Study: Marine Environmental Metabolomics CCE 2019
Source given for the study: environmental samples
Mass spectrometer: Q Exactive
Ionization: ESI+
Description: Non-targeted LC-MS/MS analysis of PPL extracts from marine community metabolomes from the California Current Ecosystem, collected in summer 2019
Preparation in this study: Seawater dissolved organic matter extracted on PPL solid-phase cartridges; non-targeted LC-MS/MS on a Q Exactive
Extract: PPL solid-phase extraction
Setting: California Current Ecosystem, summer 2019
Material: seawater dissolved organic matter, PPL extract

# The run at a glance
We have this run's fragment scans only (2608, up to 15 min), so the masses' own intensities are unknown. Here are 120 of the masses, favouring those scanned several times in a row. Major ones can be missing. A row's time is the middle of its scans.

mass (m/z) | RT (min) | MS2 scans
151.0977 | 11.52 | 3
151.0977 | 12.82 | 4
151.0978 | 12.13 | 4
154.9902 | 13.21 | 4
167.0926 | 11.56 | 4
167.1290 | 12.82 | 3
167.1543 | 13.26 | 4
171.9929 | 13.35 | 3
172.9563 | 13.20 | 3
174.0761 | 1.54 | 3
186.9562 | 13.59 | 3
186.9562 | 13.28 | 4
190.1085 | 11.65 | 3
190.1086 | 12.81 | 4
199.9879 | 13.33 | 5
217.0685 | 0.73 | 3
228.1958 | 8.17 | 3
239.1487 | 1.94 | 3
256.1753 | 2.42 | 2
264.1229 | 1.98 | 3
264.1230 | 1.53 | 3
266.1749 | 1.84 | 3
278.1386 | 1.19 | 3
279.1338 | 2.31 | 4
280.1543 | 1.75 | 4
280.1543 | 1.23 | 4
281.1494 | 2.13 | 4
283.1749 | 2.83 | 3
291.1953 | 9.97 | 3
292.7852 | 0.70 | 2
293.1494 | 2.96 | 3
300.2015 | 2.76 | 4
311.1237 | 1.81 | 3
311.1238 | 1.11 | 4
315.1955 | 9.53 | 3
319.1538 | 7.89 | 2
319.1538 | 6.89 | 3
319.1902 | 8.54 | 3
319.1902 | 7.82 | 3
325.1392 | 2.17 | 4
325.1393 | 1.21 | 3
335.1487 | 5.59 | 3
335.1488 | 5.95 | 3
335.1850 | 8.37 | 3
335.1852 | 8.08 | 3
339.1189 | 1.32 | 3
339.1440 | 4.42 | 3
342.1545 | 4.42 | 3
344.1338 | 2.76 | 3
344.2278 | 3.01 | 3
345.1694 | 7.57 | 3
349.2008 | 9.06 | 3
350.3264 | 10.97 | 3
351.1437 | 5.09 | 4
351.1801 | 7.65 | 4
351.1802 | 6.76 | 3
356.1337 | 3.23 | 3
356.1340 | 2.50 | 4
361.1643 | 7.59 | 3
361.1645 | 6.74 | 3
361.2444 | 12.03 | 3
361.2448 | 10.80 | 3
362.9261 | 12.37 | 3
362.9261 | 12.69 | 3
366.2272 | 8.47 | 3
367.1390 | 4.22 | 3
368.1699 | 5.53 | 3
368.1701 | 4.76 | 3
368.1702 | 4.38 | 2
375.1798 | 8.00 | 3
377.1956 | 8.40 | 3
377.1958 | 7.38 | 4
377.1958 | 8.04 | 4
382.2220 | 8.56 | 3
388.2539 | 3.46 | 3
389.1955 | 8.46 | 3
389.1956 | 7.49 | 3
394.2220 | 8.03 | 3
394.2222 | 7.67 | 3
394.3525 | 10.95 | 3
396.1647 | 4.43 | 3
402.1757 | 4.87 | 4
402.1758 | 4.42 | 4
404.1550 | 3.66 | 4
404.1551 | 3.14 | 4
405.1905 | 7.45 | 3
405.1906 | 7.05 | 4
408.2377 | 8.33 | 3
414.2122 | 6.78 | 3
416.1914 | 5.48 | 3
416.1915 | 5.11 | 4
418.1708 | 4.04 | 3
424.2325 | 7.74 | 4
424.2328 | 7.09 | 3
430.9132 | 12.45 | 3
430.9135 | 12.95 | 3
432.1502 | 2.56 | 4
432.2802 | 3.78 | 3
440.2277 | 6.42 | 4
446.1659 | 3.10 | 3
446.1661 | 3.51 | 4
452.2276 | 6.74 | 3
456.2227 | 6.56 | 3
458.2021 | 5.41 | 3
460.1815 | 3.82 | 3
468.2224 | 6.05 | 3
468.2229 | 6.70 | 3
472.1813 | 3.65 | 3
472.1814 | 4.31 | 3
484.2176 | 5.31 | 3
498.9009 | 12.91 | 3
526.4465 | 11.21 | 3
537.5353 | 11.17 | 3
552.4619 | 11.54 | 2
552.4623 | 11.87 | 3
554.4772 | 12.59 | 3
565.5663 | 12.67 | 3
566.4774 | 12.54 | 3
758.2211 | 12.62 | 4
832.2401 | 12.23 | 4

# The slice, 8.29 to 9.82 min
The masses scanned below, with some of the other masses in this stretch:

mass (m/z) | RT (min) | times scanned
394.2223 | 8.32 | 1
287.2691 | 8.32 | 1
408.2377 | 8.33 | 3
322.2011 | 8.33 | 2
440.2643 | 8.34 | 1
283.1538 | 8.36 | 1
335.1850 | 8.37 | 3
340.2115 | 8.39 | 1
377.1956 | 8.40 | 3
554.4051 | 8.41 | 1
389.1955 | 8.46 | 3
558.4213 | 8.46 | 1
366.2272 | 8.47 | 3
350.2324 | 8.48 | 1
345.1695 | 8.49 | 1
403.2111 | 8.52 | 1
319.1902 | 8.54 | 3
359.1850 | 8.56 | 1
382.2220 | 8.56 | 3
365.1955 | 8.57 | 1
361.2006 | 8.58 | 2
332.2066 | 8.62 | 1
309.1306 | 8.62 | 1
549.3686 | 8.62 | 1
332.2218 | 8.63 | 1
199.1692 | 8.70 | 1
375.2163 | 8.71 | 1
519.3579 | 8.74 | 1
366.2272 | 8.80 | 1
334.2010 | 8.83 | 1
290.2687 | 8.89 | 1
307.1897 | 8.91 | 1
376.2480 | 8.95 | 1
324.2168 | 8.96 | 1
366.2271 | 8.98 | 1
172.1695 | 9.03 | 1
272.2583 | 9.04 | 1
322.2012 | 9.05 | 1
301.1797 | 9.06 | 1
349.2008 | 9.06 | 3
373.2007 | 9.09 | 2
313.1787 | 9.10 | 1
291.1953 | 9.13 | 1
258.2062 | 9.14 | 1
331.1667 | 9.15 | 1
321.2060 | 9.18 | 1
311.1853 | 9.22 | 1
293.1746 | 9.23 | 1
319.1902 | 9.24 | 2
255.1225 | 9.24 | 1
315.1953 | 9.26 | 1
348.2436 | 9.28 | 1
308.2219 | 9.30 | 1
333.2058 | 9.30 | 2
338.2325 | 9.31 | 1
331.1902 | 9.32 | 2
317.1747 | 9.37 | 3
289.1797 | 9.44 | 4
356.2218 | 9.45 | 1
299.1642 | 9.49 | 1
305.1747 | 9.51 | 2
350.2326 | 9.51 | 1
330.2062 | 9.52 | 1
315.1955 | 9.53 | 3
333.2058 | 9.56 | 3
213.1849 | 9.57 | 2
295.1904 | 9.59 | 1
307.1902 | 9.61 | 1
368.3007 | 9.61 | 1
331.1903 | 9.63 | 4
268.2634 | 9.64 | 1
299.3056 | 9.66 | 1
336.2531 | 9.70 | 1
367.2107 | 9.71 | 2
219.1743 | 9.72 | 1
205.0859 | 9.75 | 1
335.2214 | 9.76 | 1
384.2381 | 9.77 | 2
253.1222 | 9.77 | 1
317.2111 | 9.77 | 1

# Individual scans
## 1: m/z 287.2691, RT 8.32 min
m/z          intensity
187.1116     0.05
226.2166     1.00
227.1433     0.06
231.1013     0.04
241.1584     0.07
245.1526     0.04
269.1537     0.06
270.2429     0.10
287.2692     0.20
Best ion formula, uncertain: C16H35N2O2+. The call may need more than this one scan.
Chance of each structure for C16H34N2O2 [M+H]+: 0.25 N-[2-(2-hydroxyethylamino)ethyl]dodecanamide, CCCCCCCCCCCC(=O)NCCNCCO; 0.75 something else
Peaks: 287.2692 = C16H35N2O2+ (precursor); 270.2429 = C16H32NO2+ loss of NH3; 226.2166 = C14H28NO+ loss of C2H7NO

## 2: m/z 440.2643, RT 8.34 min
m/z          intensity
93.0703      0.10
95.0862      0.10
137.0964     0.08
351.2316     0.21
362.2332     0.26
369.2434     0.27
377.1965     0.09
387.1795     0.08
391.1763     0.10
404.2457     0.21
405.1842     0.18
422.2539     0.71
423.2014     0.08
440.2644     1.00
Best ion formula, uncertain: C23H38NO7+.
Peaks: 440.2644 = C23H38NO7+ (precursor); 422.2539 = C23H36NO6+ loss of H2O; 377.1965 = C21H29O6+; 362.2332 = C21H32NO4+ loss of C2H6O3; 137.0964 = C9H13O+; 95.0862 = C7H11+; 93.0703 = C7H9+

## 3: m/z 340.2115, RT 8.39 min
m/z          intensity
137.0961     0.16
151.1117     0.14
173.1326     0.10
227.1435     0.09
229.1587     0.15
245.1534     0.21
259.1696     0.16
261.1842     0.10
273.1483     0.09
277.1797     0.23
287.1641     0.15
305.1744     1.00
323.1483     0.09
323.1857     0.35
C18H30NO5+; most likely C18H26O5 as [M+NH4]+. No structure assigned.
Peaks: 323.1857 = C18H27O5+ loss of NH3; 287.1641 = C18H23O3+ loss of 2 H2O + NH3; 277.1797 = C17H25O3+ loss of CH5NO2; 273.1483 = C17H21O3+; 259.1696 = C17H23O2+; 245.1534 = C16H21O2+; 229.1587 = C16H21O+; 227.1435 = C16H19O+; 173.1326 = C13H17+; 151.1117 = C10H15O+; 137.0961 = C9H13O+

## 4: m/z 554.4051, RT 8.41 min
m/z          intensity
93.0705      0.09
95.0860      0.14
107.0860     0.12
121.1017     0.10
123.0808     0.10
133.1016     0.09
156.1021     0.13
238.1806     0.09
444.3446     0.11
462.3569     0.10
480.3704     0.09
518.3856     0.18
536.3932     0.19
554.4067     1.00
The ion is C31H56NO7+.
Peaks: 554.4067 = C31H56NO7+ (precursor); 518.3856 = C31H52NO5+ loss of 2 H2O; 480.3704 = C28H50NO5+ loss of C3H6O2; 238.1806 = C14H24NO2+; 156.1021 = C8H14NO2+; 133.1016 = C10H13+; 123.0808 = C8H11O+; 121.1017 = C9H13+; 107.0860 = C8H11+; 95.0860 = C7H11+; 93.0705 = C7H9+

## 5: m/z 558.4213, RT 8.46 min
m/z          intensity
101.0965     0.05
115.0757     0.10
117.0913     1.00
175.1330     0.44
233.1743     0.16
Tentatively PPG (9), CC(O)COC(C)COC(C)COC(C)COC(C)COC(C)COC(C)COC(C)COC(C)CO (C27H56O10, [M+NH4]+).
Chance of each structure for C27H56O10 [M+NH4]+: 0.66 PPG (9), CC(O)COC(C)COC(C)COC(C)COC(C)COC(C)COC(C)COC(C)COC(C)CO; 0.34 something else
Peaks: 175.1330 = C9H19O3+; 117.0913 = C6H13O2+; 115.0757 = C6H11O2+; 101.0965 = C6H13O+

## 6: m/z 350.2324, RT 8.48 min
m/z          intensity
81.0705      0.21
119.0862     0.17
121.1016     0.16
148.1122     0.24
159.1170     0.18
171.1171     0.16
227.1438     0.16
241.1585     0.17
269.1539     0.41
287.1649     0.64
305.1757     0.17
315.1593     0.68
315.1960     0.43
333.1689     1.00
Best ion formula, uncertain: C20H32NO4+.
Peaks: 315.1960 = C20H27O3+ loss of H2O + NH3; 305.1757 = C18H25O4+ loss of C2H7N; 287.1649 = C18H23O3+; 269.1539 = C18H21O2+; 241.1585 = C17H21O+; 171.1171 = C13H15+; 159.1170 = C12H15+; 121.1016 = C9H13+; 119.0862 = C9H11+; 81.0705 = C6H9+

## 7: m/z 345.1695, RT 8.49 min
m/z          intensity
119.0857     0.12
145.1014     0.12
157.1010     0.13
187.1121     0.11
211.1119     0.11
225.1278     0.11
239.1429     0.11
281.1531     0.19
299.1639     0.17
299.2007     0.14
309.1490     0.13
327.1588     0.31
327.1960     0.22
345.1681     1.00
Mass differences fit 2 H2O to 309.1490, CH2O2 to 299.1639. Fragments with one fitting formula: 119.0857 C9H11+.

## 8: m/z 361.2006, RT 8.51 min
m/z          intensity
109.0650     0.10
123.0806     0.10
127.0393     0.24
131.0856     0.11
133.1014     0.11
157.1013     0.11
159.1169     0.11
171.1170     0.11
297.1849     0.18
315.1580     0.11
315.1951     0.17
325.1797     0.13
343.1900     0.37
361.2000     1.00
The ion is C21H29O5+.
Chance of each structure for C21H28O5 [M+H]+: 0.16 Aldosterone, CC12CCC(=O)C=C1CCC1C2C(O)CC2(C=O)C(C(=O)CO)CCC12; 0.07 C=C1CCC(C)C(C)(CCC2=CC(OC)OC2=O)CC=CC=C1C(=O)O; 0.03 CC=CCCC(=O)C1CC(=O)C(C=CC)CC1C1(C)OC(=O)C(C)=C1O; 0.03 21-hydroxy-3,20-dioxopregn-4-en-19-oic acid, CC12CCC3C(CCC4=CC(=O)CCC43C(=O)O)C1CCC2C(=O)CO; 0.71 something else
Peaks: 361.2000 = C21H29O5+ (precursor); 297.1849 = C20H25O2+ loss of CH2O2 + H2O; 171.1170 = C13H15+; 159.1169 = C12H15+; 157.1013 = C12H13+; 133.1014 = C10H13+; 131.0856 = C10H11+; 127.0393 = C6H7O3+; 123.0806 = C8H11O+; 109.0650 = C7H9O+

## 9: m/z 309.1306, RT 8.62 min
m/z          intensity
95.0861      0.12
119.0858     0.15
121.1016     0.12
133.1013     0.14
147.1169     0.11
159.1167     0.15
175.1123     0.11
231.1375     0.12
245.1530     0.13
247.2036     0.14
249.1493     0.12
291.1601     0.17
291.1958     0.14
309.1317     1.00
The ion is C14H22NaO6+. Another ion of the same compound would help confirm this.
Peaks: 309.1317 = C14H22NaO6+ (precursor); 175.1123 = C12H15O+; 159.1167 = C12H15+; 147.1169 = C11H15+; 133.1013 = C10H13+; 121.1016 = C9H13+; 119.0858 = C9H11+; 95.0861 = C7H11+

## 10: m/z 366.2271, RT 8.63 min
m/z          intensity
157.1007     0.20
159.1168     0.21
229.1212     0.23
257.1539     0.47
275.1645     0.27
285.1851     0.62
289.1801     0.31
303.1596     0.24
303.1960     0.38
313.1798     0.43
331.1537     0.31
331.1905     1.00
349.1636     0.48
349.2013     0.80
C20H32NO5+; most likely C20H28O5 as [M+NH4]+. No structure assigned.
Peaks: 349.2013 = C20H29O5+ loss of NH3; 331.1905 = C20H27O4+ loss of H2O + NH3; 313.1798 = C20H25O3+ loss of 2 H2O + NH3; 303.1960 = C19H27O3+ loss of CH5NO2; 303.1596 = C18H23O4+; 289.1801 = C18H25O3+ loss of C2H7NO2; 285.1851 = C19H25O2+; 275.1645 = C17H23O3+ loss of C3H9NO2; 257.1539 = C17H21O2+; 159.1168 = C12H15+; 157.1007 = C12H13+

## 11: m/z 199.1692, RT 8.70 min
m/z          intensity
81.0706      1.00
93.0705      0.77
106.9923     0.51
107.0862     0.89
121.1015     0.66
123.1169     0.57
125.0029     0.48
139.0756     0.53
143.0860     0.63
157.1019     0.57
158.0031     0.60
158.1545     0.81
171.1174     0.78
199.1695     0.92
The ion is C12H23O2+.
Chance of each structure for C12H22O2 [M+H]+: 0.06 7-Hexyloxepan-2-one, CCCCCCC1CCCCC(=O)O1; 0.04 5-Dodecanolide, CCCCCCCC1CCCC(=O)O1; 0.90 something else
Peaks: 199.1695 = C12H23O2+ (precursor); 123.1169 = C9H15+ loss of C3H8O2; 121.1015 = C9H13+; 107.0862 = C8H11+; 93.0705 = C7H9+; 81.0706 = C6H9+

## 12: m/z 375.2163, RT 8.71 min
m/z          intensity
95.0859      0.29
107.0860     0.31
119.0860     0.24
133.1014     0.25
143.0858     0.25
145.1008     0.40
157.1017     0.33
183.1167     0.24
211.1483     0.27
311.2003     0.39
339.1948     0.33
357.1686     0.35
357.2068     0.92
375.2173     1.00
The ion is C22H31O5+.
Peaks: 375.2173 = C22H31O5+ (precursor); 357.2068 = C22H29O4+ loss of H2O; 211.1483 = C16H19+; 183.1167 = C14H15+; 157.1017 = C12H13+; 143.0858 = C11H11+; 133.1014 = C10H13+; 119.0860 = C9H11+; 107.0860 = C8H11+; 95.0859 = C7H11+

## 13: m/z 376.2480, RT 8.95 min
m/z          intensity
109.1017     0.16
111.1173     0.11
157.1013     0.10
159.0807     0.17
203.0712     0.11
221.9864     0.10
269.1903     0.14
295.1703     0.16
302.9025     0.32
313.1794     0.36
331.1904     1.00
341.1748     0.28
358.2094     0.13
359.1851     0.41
The ion is C22H34NO4+.
Peaks: 331.1904 = C20H27O4+ loss of C2H7N; 295.1703 = C20H23O2+; 269.1903 = C19H25O+; 203.0712 = C12H11O3+; 159.0807 = C11H11O+; 157.1013 = C12H13+; 111.1173 = C8H15+; 109.1017 = C8H13+

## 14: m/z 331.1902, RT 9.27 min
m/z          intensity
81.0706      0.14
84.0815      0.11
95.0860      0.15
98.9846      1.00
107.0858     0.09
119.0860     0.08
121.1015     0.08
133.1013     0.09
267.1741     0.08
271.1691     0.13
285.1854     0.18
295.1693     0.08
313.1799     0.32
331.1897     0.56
Mass differences fit H2O to 313.1799, CH2O2 to 285.1854, C2H4O2 to 271.1691. Fragments with one fitting formula: 133.1013 C10H13+, 121.1015 C9H13+, 119.0860 C9H11+, 107.0858 C8H11+, 95.0860 C7H11+, 84.0815 C5H10N+, 81.0706 C6H9+.

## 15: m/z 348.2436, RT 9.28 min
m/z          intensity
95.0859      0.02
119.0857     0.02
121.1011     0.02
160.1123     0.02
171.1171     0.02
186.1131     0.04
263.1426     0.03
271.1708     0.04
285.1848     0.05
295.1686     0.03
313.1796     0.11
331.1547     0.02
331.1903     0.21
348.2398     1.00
Fragments with one fitting formula: 171.1171 C13H15+, 160.1123 C11H14N+, 121.1011 C9H13+, 119.0857 C9H11+, 95.0859 C7H11+.

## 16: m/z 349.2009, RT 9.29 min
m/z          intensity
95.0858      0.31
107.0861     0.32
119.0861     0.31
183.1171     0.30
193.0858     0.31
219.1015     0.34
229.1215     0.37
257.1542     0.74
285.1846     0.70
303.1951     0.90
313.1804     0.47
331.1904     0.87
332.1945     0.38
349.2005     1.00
C20H29O5+; most likely C20H28O5 as [M+H]+. No structure assigned.
Peaks: 349.2005 = C20H29O5+ (precursor); 331.1904 = C20H27O4+ loss of H2O; 313.1804 = C20H25O3+ loss of 2 H2O; 257.1542 = C17H21O2+ loss of C3H8O3; 219.1015 = C13H15O3+; 193.0858 = C11H13O3+; 183.1171 = C14H15+; 119.0861 = C9H11+; 107.0861 = C8H11+; 95.0858 = C7H11+

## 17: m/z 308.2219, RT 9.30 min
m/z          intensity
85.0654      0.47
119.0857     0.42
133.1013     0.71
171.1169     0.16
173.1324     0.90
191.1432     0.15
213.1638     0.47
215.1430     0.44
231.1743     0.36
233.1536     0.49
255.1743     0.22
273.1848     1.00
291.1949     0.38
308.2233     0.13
C18H30NO3+; most likely C18H26O3 as [M+NH4]+. No structure assigned.
Peaks: 308.2233 = C18H30NO3+ (precursor); 273.1848 = C18H25O2+ loss of H2O + NH3; 255.1743 = C18H23O+ loss of 2 H2O + NH3; 233.1536 = C15H21O2+ loss of C3H9NO; 231.1743 = C16H23O+ loss of C2H7NO2; 215.1430 = C15H19O+; 213.1638 = C16H21+; 191.1432 = C13H19O+; 173.1324 = C13H17+; 133.1013 = C10H13+; 119.0857 = C9H11+; 85.0654 = C5H9O+

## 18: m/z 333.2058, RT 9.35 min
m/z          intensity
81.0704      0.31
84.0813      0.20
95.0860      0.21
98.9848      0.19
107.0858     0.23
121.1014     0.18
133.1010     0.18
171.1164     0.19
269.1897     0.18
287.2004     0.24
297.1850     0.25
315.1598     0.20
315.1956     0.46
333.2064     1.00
Mass differences fit H2O to 315.1956, 2 H2O to 297.1850, CH2O2 to 287.2004, CH2O2 + H2O to 269.1897. Fragments with one fitting formula: 121.1014 C9H13+, 107.0858 C8H11+, 95.0860 C7H11+, 84.0813 C5H10N+, 81.0704 C6H9+. Commonly read as 84.0813 (lysine or pipecolate immonium), though other structures fit.

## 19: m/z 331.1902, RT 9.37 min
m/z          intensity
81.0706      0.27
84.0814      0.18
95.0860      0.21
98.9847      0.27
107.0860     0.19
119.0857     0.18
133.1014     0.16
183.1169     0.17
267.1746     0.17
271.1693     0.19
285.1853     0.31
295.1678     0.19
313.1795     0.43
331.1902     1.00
Mass differences fit H2O to 313.1795, CH2O2 to 285.1853, C2H4O2 to 271.1693, CH2O2 + H2O to 267.1746. Fragments with one fitting formula: 133.1014 C10H13+, 119.0857 C9H11+, 107.0860 C8H11+, 95.0860 C7H11+, 84.0814 C5H10N+, 81.0706 C6H9+. Commonly read as 84.0814 (lysine or pipecolate immonium), though other structures fit.

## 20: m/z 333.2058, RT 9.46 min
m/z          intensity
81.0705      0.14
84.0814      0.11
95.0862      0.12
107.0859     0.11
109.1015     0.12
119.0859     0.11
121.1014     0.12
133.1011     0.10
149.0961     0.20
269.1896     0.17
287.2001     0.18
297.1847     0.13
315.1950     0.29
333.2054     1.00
Mass differences fit H2O to 315.1950, 2 H2O to 297.1847, CH2O2 to 287.2001, CH2O2 + H2O to 269.1896. Fragments with one fitting formula: 149.0961 C10H13O+, 133.1011 C10H13+, 121.1014 C9H13+, 119.0859 C9H11+, 109.1015 C8H13+, 107.0859 C8H11+, 95.0862 C7H11+, 84.0814 C5H10N+, 81.0705 C6H9+. Commonly read as 84.0814 (lysine or pipecolate immonium), though other structures fit.

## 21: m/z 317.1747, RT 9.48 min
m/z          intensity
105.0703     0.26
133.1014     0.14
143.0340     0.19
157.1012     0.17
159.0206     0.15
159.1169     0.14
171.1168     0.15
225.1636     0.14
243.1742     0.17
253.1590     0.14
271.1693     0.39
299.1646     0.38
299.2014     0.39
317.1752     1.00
The ion is C19H25O4+.
Peaks: 317.1752 = C19H25O4+ (precursor); 299.1646 = C19H23O3+ loss of H2O; 271.1693 = C18H23O2+ loss of CH2O2; 253.1590 = C18H21O+ loss of CH2O2 + H2O; 243.1742 = C17H23O+ loss of C2H2O3; 225.1636 = C17H21+ loss of C2H4O4; 171.1168 = C13H15+; 159.1169 = C12H15+; 157.1012 = C12H13+; 143.0340 = C6H7O4+; 133.1014 = C10H13+; 105.0703 = C8H9+

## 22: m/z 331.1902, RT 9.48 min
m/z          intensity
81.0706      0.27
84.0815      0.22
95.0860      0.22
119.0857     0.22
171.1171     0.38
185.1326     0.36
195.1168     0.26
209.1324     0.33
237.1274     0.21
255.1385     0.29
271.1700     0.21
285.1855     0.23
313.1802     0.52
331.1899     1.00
Mass differences fit H2O to 313.1802, CH2O2 to 285.1855, C2H4O2 to 271.1700, C6H10O4 to 185.1326. Fragments with one fitting formula: 171.1171 C13H15+, 119.0857 C9H11+, 95.0860 C7H11+, 84.0815 C5H10N+, 81.0706 C6H9+. Commonly read as 84.0815 (lysine or pipecolate immonium), though other structures fit.

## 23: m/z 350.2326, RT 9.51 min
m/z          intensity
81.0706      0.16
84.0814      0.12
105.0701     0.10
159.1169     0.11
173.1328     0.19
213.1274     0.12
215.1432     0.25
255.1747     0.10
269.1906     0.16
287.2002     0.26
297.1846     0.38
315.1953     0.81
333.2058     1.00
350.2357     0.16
C20H32NO4+; most likely C20H28O4 as [M+NH4]+. No structure assigned.

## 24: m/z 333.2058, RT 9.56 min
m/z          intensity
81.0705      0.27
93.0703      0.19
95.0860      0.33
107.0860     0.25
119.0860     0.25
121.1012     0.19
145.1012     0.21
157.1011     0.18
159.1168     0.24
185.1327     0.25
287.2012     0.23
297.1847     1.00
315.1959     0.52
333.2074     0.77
Mass differences fit H2O to 315.1959, 2 H2O to 297.1847, CH2O2 to 287.2012. Fragments with one fitting formula: 159.1168 C12H15+, 121.1012 C9H13+, 119.0860 C9H11+, 107.0860 C8H11+, 95.0860 C7H11+, 93.0703 C7H9+, 81.0705 C6H9+.

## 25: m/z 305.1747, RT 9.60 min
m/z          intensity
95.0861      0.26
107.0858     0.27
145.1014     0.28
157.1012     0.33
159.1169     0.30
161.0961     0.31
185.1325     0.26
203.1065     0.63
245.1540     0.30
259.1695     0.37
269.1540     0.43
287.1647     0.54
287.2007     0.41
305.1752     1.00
The ion is C18H25O4+.
Peaks: 305.1752 = C18H25O4+ (precursor); 287.1647 = C18H23O3+ loss of H2O; 269.1540 = C18H21O2+ loss of 2 H2O; 259.1695 = C17H23O2+ loss of CH2O2; 245.1540 = C16H21O2+ loss of C2H4O2; 203.1065 = C13H15O2+; 185.1325 = C14H17+; 161.0961 = C11H13O+; 159.1169 = C12H15+; 157.1012 = C12H13+; 107.0858 = C8H11+; 95.0861 = C7H11+

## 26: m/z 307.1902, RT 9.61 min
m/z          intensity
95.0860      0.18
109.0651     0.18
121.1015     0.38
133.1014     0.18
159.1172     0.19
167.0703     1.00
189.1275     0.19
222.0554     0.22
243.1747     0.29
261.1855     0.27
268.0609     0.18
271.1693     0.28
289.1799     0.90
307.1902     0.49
The ion is C18H27O4+.
Peaks: 307.1902 = C18H27O4+ (precursor); 289.1799 = C18H25O3+ loss of H2O; 271.1693 = C18H23O2+ loss of 2 H2O; 261.1855 = C17H25O2+ loss of CH2O2; 243.1747 = C17H23O+ loss of CH2O2 + H2O; 189.1275 = C13H17O+; 167.0703 = C9H11O3+; 159.1172 = C12H15+; 133.1014 = C10H13+; 121.1015 = C9H13+; 109.0651 = C7H9O+; 95.0860 = C7H11+

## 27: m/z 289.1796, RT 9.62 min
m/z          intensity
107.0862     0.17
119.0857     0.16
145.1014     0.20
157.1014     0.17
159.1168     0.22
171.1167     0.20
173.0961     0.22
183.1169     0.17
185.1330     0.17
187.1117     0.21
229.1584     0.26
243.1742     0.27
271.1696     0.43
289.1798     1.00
The ion is C18H25O3+.
Peaks: 289.1798 = C18H25O3+ (precursor); 271.1696 = C18H23O2+ loss of H2O; 243.1742 = C17H23O+ loss of CH2O2; 229.1584 = C16H21O+ loss of C2H4O2; 187.1117 = C13H15O+; 185.1330 = C14H17+; 183.1169 = C14H15+; 173.0961 = C12H13O+; 171.1167 = C13H15+; 159.1168 = C12H15+; 157.1014 = C12H13+; 119.0857 = C9H11+; 107.0862 = C8H11+

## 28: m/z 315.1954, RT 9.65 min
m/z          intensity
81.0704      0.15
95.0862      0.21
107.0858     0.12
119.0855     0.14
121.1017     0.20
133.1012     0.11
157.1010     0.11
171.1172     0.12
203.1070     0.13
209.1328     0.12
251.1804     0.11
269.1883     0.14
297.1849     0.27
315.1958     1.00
Appears at about the same time as scan 23, and together they fit one molecule, C20H28O4, as [M+NH4]+ there and [M+H-H2O]+ here. So this ion is probably C20H27O3+.
Peaks: 315.1958 = C20H27O3+ (precursor); 297.1849 = C20H25O2+ loss of H2O; 251.1804 = C19H23+ loss of CH2O2 + H2O; 209.1328 = C16H17+; 203.1070 = C13H15O2+; 171.1172 = C13H15+; 157.1010 = C12H13+; 133.1012 = C10H13+; 121.1017 = C9H13+; 119.0855 = C9H11+; 107.0858 = C8H11+; 95.0862 = C7H11+; 81.0704 = C6H9+

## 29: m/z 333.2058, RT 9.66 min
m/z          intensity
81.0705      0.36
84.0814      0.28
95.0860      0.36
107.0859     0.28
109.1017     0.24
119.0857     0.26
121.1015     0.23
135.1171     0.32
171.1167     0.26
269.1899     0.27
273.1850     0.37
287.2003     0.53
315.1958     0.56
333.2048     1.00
Mass differences fit H2O to 315.1958, CH2O2 to 287.2003, C2H4O2 to 273.1850, CH2O2 + H2O to 269.1899. Fragments with one fitting formula: 135.1171 C10H15+, 121.1015 C9H13+, 119.0857 C9H11+, 109.1017 C8H13+, 107.0859 C8H11+, 95.0860 C7H11+, 84.0814 C5H10N+, 81.0705 C6H9+. Commonly read as 84.0814 (lysine or pipecolate immonium), though other structures fit.

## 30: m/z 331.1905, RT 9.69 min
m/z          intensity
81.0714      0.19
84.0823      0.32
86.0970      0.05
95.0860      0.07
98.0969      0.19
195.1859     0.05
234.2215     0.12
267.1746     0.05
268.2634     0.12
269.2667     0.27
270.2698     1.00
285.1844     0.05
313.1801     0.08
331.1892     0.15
Fragments with one fitting formula: 98.0969 C6H12N+, 95.0860 C7H11+.

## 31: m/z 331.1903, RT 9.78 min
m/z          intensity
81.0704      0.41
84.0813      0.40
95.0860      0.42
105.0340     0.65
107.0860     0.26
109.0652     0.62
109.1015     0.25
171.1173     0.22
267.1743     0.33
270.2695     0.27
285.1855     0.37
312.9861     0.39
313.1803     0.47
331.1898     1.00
Mass differences fit H2O to 313.1803, CH2O2 to 285.1855, CH2O2 + H2O to 267.1743. Fragments with one fitting formula: 171.1173 C13H15+, 109.1015 C8H13+, 109.0652 C7H9O+, 107.0860 C8H11+, 95.0860 C7H11+, 84.0813 C5H10N+, 81.0704 C6H9+. Commonly read as 84.0813 (lysine or pipecolate immonium), though other structures fit.

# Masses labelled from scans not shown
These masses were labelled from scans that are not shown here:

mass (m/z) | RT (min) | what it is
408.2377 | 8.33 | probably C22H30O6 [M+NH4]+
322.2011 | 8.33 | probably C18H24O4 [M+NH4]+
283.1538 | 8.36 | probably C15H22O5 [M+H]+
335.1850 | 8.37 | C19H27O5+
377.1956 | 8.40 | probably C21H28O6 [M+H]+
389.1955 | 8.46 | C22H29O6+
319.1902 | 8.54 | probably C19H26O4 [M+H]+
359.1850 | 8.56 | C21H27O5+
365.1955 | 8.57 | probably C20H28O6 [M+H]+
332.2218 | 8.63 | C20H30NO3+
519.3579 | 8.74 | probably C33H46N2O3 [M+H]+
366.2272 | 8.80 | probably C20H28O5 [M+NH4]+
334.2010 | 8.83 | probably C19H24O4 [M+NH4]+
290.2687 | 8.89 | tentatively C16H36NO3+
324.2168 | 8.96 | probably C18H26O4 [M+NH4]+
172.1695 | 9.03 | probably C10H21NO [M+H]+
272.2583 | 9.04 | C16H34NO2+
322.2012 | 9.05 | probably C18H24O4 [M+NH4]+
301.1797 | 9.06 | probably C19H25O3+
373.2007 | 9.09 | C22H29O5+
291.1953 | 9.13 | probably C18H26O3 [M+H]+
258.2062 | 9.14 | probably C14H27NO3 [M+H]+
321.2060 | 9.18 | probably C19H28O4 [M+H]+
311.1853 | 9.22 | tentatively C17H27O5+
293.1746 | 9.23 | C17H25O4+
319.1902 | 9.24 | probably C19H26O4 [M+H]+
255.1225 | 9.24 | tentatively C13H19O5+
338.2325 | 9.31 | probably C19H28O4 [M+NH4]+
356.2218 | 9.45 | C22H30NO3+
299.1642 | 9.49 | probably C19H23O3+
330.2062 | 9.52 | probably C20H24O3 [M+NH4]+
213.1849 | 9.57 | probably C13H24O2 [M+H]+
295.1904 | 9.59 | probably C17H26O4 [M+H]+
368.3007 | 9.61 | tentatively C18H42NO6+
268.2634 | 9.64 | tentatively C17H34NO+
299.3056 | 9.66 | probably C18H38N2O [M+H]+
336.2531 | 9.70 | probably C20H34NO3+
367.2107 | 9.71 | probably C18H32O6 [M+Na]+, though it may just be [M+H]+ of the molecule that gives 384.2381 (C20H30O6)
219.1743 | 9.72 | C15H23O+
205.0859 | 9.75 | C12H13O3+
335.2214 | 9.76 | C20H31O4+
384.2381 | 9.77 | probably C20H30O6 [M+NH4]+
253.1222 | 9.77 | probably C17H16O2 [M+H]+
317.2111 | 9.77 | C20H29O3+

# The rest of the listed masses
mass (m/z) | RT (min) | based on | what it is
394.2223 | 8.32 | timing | probably [M+NH4]+ of the molecule that gives 377.1956 (C21H28O6)
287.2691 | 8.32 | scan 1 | tentatively C16H35N2O2+
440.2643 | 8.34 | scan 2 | tentatively C23H38NO7+
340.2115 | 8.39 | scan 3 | probably C18H26O5 [M+NH4]+
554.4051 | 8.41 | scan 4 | C31H56NO7+
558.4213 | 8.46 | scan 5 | tentatively PPG (9), C27H56O10 [M+NH4]+, usually a lab contaminant
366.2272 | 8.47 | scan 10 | probably C20H28O5 [M+NH4]+
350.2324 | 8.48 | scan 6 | tentatively C20H32NO4+
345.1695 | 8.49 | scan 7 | unlabelled
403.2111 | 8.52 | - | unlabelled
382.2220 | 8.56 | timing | probably [M+NH4]+ of the molecule that gives 365.1955 (C20H28O6)
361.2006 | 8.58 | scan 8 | C21H29O5+
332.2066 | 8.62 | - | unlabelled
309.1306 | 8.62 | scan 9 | probably C14H22NaO6+
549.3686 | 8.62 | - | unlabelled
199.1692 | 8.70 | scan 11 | C12H23O2+
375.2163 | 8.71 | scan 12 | C22H31O5+
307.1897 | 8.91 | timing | probably [M+H]+ of the molecule that gives 324.2168 (C18H26O4)
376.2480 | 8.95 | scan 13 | C22H34NO4+
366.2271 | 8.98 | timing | probably [M+NH4]+ of the molecule that gives 349.2008 (C20H28O5)
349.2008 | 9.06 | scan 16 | probably C20H28O5 [M+H]+
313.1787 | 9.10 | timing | probably [M+H-2H2O]+ of the molecule that gives 349.2008 (C20H28O5)
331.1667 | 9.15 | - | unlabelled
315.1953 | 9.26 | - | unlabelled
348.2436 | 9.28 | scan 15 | unlabelled
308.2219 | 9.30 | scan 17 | probably C18H26O3 [M+NH4]+
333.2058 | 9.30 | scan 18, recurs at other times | unlabelled (perhaps background, or a peak's tail)
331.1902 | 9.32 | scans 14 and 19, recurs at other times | unlabelled (perhaps background, or a peak's tail)
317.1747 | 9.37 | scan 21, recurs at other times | C19H25O4+ (perhaps background, or a peak's tail)
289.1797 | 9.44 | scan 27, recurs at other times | C18H25O3+ (perhaps background, or a peak's tail)
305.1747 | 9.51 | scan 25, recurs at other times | C18H25O4+ (perhaps background, or a peak's tail)
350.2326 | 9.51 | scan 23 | probably C20H28O4 [M+NH4]+
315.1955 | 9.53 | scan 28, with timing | probably [M+H-H2O]+ of the molecule that gives 350.2326 (C20H28O4)
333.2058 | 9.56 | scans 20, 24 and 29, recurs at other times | unlabelled (perhaps background, or a peak's tail)
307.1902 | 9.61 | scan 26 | C18H27O4+
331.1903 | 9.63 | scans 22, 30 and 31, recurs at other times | unlabelled (perhaps background, or a peak's tail)

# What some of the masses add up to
- At 8.40 min, 2 masses probably come from one molecule, C21H28O6: 377.1956 [M+H]+ and 394.2223 [M+NH4]+.
- At 8.57 min, 2 masses probably come from one molecule, C20H28O6: 365.1955 [M+H]+ and 382.2220 [M+NH4]+.
- At 8.96 min, 2 masses probably come from one molecule, C18H26O4: 324.2168 [M+NH4]+ and 307.1897 [M+H]+.
- At 9.06 min, 3 masses probably come from one molecule, C20H28O5: 349.2008 [M+H]+, 366.2271 [M+NH4]+ and 313.1787 [M+H-2H2O]+.
- At 9.51 min, 2 masses probably come from one molecule, C20H28O4: 350.2326 [M+NH4]+ and 315.1955 [M+H-H2O]+.